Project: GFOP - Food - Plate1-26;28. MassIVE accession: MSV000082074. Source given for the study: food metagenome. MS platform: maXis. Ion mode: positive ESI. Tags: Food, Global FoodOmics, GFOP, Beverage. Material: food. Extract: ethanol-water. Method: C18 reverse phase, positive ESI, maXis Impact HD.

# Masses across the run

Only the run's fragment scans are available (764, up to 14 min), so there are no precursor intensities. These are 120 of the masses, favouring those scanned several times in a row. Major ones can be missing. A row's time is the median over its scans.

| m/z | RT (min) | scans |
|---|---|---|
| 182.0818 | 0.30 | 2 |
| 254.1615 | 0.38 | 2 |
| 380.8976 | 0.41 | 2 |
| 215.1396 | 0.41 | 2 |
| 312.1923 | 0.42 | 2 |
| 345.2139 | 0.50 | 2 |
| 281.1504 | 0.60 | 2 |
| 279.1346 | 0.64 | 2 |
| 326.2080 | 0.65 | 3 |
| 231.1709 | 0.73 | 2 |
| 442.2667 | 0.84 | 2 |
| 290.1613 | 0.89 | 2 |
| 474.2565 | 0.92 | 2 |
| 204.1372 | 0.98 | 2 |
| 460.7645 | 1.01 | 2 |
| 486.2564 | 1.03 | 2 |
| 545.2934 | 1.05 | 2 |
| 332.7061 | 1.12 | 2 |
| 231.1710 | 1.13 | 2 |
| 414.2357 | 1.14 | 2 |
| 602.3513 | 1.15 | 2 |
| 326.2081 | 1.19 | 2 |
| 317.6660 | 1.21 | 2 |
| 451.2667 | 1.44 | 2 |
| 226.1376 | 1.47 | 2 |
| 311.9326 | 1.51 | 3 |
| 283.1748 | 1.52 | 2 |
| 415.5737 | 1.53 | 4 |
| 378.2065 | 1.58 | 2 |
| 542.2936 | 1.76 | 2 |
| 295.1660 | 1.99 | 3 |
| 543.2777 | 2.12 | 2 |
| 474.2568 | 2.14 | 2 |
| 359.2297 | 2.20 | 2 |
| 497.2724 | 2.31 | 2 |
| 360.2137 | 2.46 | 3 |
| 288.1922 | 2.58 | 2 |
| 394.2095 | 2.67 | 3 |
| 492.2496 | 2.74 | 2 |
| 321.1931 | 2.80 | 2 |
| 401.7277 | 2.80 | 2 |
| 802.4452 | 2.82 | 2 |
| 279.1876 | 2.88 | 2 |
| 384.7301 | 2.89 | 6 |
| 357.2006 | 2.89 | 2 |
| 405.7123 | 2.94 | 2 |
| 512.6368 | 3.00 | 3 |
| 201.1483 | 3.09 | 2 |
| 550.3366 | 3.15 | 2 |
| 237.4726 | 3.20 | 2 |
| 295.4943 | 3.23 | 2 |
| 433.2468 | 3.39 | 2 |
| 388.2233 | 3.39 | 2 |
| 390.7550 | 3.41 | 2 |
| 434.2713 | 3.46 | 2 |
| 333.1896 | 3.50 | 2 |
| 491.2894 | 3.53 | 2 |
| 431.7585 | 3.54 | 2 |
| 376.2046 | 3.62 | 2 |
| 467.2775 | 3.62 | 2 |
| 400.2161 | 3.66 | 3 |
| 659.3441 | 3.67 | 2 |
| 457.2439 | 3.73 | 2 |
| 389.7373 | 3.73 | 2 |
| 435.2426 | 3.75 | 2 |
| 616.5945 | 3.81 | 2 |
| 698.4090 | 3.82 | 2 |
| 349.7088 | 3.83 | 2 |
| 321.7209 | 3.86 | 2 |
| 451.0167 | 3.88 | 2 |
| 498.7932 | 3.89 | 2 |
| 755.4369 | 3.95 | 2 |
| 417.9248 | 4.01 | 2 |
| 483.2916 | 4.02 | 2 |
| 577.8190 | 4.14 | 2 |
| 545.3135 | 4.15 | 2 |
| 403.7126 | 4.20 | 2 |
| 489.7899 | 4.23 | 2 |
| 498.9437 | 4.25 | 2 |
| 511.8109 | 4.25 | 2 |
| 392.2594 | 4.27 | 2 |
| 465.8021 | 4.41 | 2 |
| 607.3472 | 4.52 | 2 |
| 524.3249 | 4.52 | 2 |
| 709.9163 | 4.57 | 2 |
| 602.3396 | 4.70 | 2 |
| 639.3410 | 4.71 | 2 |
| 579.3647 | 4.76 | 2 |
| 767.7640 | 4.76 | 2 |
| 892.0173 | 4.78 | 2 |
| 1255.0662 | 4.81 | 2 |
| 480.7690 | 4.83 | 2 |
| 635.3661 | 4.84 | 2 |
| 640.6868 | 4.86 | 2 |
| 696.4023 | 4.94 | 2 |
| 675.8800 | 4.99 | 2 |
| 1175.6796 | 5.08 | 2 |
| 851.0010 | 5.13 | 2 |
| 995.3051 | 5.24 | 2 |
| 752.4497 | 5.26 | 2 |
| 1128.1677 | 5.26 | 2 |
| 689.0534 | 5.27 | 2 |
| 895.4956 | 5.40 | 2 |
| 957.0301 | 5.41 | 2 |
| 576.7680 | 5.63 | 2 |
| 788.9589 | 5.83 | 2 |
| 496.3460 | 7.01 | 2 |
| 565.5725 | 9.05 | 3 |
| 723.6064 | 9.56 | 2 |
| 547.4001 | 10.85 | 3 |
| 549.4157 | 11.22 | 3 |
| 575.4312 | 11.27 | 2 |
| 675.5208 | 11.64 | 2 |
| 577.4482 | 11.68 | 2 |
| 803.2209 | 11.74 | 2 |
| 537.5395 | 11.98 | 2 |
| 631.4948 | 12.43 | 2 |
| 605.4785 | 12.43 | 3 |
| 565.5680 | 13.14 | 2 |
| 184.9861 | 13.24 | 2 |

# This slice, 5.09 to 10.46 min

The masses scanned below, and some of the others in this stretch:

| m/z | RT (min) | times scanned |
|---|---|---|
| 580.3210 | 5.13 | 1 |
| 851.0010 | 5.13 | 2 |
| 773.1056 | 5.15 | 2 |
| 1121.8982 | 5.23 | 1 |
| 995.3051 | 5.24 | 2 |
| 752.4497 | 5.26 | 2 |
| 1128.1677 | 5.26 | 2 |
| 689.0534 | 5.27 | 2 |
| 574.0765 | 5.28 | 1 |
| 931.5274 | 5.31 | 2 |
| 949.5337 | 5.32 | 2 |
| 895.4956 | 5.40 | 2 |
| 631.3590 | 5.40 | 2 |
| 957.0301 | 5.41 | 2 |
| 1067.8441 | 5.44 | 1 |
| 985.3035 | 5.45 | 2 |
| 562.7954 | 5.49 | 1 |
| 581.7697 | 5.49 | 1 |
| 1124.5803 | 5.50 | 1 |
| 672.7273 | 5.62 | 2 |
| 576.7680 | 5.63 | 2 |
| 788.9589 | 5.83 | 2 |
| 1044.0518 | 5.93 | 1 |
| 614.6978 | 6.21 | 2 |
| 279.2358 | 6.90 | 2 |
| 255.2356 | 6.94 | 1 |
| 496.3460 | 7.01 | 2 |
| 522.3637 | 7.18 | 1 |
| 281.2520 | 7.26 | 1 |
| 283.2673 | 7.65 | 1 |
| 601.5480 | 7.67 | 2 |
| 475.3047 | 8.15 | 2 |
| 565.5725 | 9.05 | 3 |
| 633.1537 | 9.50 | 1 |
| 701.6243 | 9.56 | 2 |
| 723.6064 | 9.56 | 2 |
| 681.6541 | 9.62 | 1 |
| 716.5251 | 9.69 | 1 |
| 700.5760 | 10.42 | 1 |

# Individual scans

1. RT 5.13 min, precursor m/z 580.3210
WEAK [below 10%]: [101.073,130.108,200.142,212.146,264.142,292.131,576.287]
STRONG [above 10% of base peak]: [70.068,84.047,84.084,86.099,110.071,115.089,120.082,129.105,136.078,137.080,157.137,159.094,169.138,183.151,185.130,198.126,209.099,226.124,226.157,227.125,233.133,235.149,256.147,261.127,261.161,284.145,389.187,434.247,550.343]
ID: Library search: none. Formula: undetermined. Small ions: 120.082 C8H10N+, 110.071 C5H8N3+.

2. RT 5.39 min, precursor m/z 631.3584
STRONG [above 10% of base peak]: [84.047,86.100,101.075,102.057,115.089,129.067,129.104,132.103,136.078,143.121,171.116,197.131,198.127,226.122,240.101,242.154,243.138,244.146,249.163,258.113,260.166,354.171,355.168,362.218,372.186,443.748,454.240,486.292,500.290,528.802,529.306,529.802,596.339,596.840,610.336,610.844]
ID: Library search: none. Formula: undetermined. Small ions: 132.103 C6H14NO2+.

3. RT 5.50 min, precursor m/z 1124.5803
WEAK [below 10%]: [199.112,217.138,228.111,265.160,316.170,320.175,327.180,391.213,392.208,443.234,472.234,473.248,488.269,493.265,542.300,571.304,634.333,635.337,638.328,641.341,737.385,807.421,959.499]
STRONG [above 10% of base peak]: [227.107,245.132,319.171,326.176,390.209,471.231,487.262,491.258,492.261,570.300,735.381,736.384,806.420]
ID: Ion formula probably C53H90NO24+. This ion alone may not settle the call.
Assigned peaks: m/z 227.107 C15H15O2+ | m/z 245.132 C19H17+ | m/z 265.160 C19H21O+ | m/z 316.170 C22H22NO+ | m/z 319.171 C22H23O2+ | m/z 326.176 C20H24NO3+ | m/z 390.209 C25H28NO3+ | m/z 473.248 C34H33O2+ | m/z 487.262 C35H35O2+ | m/z 491.258 C34H35O3+ | m/z 634.333 C26H52NO16+ | m/z 638.328 C25H52NO17+ | m/z 641.341 C29H53O15+ | m/z 735.381 C35H59O16+ | m/z 806.420 C38H64NO17+

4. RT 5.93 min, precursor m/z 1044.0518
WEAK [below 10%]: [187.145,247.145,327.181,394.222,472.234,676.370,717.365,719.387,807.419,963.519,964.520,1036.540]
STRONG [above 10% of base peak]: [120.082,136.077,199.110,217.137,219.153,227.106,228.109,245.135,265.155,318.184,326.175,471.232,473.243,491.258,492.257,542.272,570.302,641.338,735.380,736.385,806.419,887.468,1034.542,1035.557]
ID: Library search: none. Formula: undetermined. Small ions: 136.077 C8H10NO+, 120.082 C8H10N+.

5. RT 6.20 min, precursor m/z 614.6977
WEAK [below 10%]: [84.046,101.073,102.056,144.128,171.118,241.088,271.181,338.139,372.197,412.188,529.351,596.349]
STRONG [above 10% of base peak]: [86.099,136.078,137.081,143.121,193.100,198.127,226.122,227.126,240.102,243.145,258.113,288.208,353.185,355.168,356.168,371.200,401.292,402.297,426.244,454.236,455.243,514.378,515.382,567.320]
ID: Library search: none. Formula: undetermined. Small ions: 171.118 C13H15+, 102.056 C4H8NO2+, 84.046 C4H6NO+.

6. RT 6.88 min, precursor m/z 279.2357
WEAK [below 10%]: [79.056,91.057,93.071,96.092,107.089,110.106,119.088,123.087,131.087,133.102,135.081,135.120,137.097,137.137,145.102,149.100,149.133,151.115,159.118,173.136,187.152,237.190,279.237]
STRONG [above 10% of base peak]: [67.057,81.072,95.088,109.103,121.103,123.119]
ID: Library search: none. Formula: undetermined.

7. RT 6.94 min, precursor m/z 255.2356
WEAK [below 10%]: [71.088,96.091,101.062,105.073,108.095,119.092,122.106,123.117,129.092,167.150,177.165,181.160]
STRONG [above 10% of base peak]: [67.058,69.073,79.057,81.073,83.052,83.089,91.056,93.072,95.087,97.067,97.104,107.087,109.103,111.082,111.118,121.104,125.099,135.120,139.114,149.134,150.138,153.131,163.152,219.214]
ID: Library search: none. Formula: undetermined. Losses from the precursor: 2 H2O to 219.214.

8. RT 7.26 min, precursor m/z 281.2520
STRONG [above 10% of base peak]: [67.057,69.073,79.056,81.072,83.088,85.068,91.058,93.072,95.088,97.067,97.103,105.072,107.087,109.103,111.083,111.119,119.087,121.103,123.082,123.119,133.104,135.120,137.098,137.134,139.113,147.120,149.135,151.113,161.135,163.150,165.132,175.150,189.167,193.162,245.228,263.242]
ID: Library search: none. Formula: undetermined. Losses from the precursor: H2O to 263.242.

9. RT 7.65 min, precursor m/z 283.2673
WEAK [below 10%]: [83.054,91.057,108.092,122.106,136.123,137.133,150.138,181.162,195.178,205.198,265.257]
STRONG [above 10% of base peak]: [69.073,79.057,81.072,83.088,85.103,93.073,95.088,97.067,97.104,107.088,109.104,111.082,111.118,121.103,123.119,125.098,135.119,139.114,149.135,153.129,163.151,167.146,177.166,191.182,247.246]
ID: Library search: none. Formula: undetermined. Losses from the precursor: 2 H2O to 247.246.

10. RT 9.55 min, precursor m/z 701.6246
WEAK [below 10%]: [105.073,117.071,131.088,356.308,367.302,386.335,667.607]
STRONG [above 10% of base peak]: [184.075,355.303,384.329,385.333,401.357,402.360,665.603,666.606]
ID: Ion formula probably C44H81N2O4+. A better scan would help confirm this.
Assigned peaks: m/z 355.303 C25H39O+ | m/z 384.329 C26H42NO+ | m/z 401.357 C26H45N2O+ | m/z 665.603 C44H77N2O2+ (loss of 2 H2O) | m/z 666.606 C44H78N2O2+•
Chance of each structure for C44H80N2O4 [M+H]+: CCCCCCC(O)CCCCCCCCCCC(=O)NCc1cccc(CNC(=O)CCCCCCCCCCC(O)CCCCCC)c1 0.15 | not listed 0.85

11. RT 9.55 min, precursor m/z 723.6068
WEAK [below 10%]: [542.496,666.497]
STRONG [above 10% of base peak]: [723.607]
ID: Ion formula probably C44H80N2NaO4+. This ion alone may not settle the call.

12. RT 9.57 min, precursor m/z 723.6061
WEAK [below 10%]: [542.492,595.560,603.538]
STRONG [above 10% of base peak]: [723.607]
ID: Ion formula probably C46H79N2O4+.
Assigned peaks: m/z 542.492 C36H64NO2+ (loss of C10H15NO2) | m/z 595.560 C40H71N2O+ (loss of C6H8O3) | m/z 603.538 C39H71O4+ (loss of C7H8N2) | m/z 723.607 precursor

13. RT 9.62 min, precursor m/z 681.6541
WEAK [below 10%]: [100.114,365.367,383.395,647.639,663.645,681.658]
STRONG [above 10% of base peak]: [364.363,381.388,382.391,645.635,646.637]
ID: [M+H]+ of C42H84N2O4; a weak lead is CCCCCCC(O)CCCCCCCCCCC(=O)NCCCCCCNC(=O)CCCCCCCCCCC(O)CCCCCC or something close to it. Class: Fatty Acyls.
Assigned peaks: m/z 381.388 C24H49N2O+ | m/z 645.635 C42H81N2O2+ (loss of 2 H2O) | m/z 663.645 C42H83N2O3+ (loss of H2O) | m/z 681.658 precursor

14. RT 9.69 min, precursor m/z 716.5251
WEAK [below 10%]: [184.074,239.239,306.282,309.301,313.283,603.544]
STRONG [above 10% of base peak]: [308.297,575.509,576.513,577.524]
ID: The ion is C39H75NO8P+. Class: Glycerophospholipids.
Assigned peaks: m/z 184.074 C5H15NO4P+ | m/z 239.239 C16H31O+ | m/z 306.282 C20H36NO+ | m/z 308.297 C20H38NO+ | m/z 575.509 C37H67O4+ (loss of C2H8NO4P) | m/z 577.524 C37H69O4+ (loss of C2H6NO4P)

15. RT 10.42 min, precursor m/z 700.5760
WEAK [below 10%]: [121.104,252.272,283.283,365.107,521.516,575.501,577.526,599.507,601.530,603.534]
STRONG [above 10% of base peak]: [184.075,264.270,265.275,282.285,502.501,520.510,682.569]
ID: Level 3: HexCer 18:1;O2/16:0 | C40H77NO8 | [M+H]+.
Assigned peaks: m/z 264.270 C18H34N+ | m/z 502.501 C34H64NO+ (loss of C6H14O7) | m/z 520.510 C34H66NO2+ (loss of C6H12O6) | m/z 599.507 C39H67O4+ | m/z 603.534 C39H71O4+

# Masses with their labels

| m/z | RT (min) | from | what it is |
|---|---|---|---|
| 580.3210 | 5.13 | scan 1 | unknown |
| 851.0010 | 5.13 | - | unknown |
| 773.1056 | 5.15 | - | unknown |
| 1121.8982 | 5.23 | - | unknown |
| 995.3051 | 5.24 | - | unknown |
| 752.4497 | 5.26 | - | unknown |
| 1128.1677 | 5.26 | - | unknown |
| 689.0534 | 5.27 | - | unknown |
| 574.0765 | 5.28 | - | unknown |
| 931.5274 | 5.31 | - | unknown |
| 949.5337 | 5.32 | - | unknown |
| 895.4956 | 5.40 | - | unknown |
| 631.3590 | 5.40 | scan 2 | unknown |
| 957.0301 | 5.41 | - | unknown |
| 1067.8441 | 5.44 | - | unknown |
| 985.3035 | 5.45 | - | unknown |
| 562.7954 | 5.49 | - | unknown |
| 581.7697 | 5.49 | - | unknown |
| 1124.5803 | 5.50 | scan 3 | tentatively C53H90NO24+ |
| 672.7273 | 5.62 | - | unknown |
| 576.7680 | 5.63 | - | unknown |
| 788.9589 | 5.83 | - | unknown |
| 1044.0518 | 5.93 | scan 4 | unknown |
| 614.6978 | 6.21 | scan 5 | unknown |
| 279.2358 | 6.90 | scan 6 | unknown |
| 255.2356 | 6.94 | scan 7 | unknown |
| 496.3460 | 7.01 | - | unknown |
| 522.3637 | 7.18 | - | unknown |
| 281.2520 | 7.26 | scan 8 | unknown |
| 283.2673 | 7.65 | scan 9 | unknown |
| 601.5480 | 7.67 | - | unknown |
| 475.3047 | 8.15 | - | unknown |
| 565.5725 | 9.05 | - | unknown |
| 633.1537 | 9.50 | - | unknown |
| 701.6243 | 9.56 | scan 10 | tentatively C44H81N2O4+ |
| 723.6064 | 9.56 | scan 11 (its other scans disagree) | tentatively C44H80N2NaO4+ |
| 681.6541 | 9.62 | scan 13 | tentatively CCCCCCC(O)CCCCCCCCCCC(=O)NCCCCCCNC(=O)CCCCCCCCCCC(O)CCCCCC or an isomer, C42H84N2O4 [M+H]+, usually a lab contaminant |
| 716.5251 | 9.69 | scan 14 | C39H75NO8P+ |
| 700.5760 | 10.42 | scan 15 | HexCer 18:1;O2/16:0, C40H77NO8 [M+H]+ |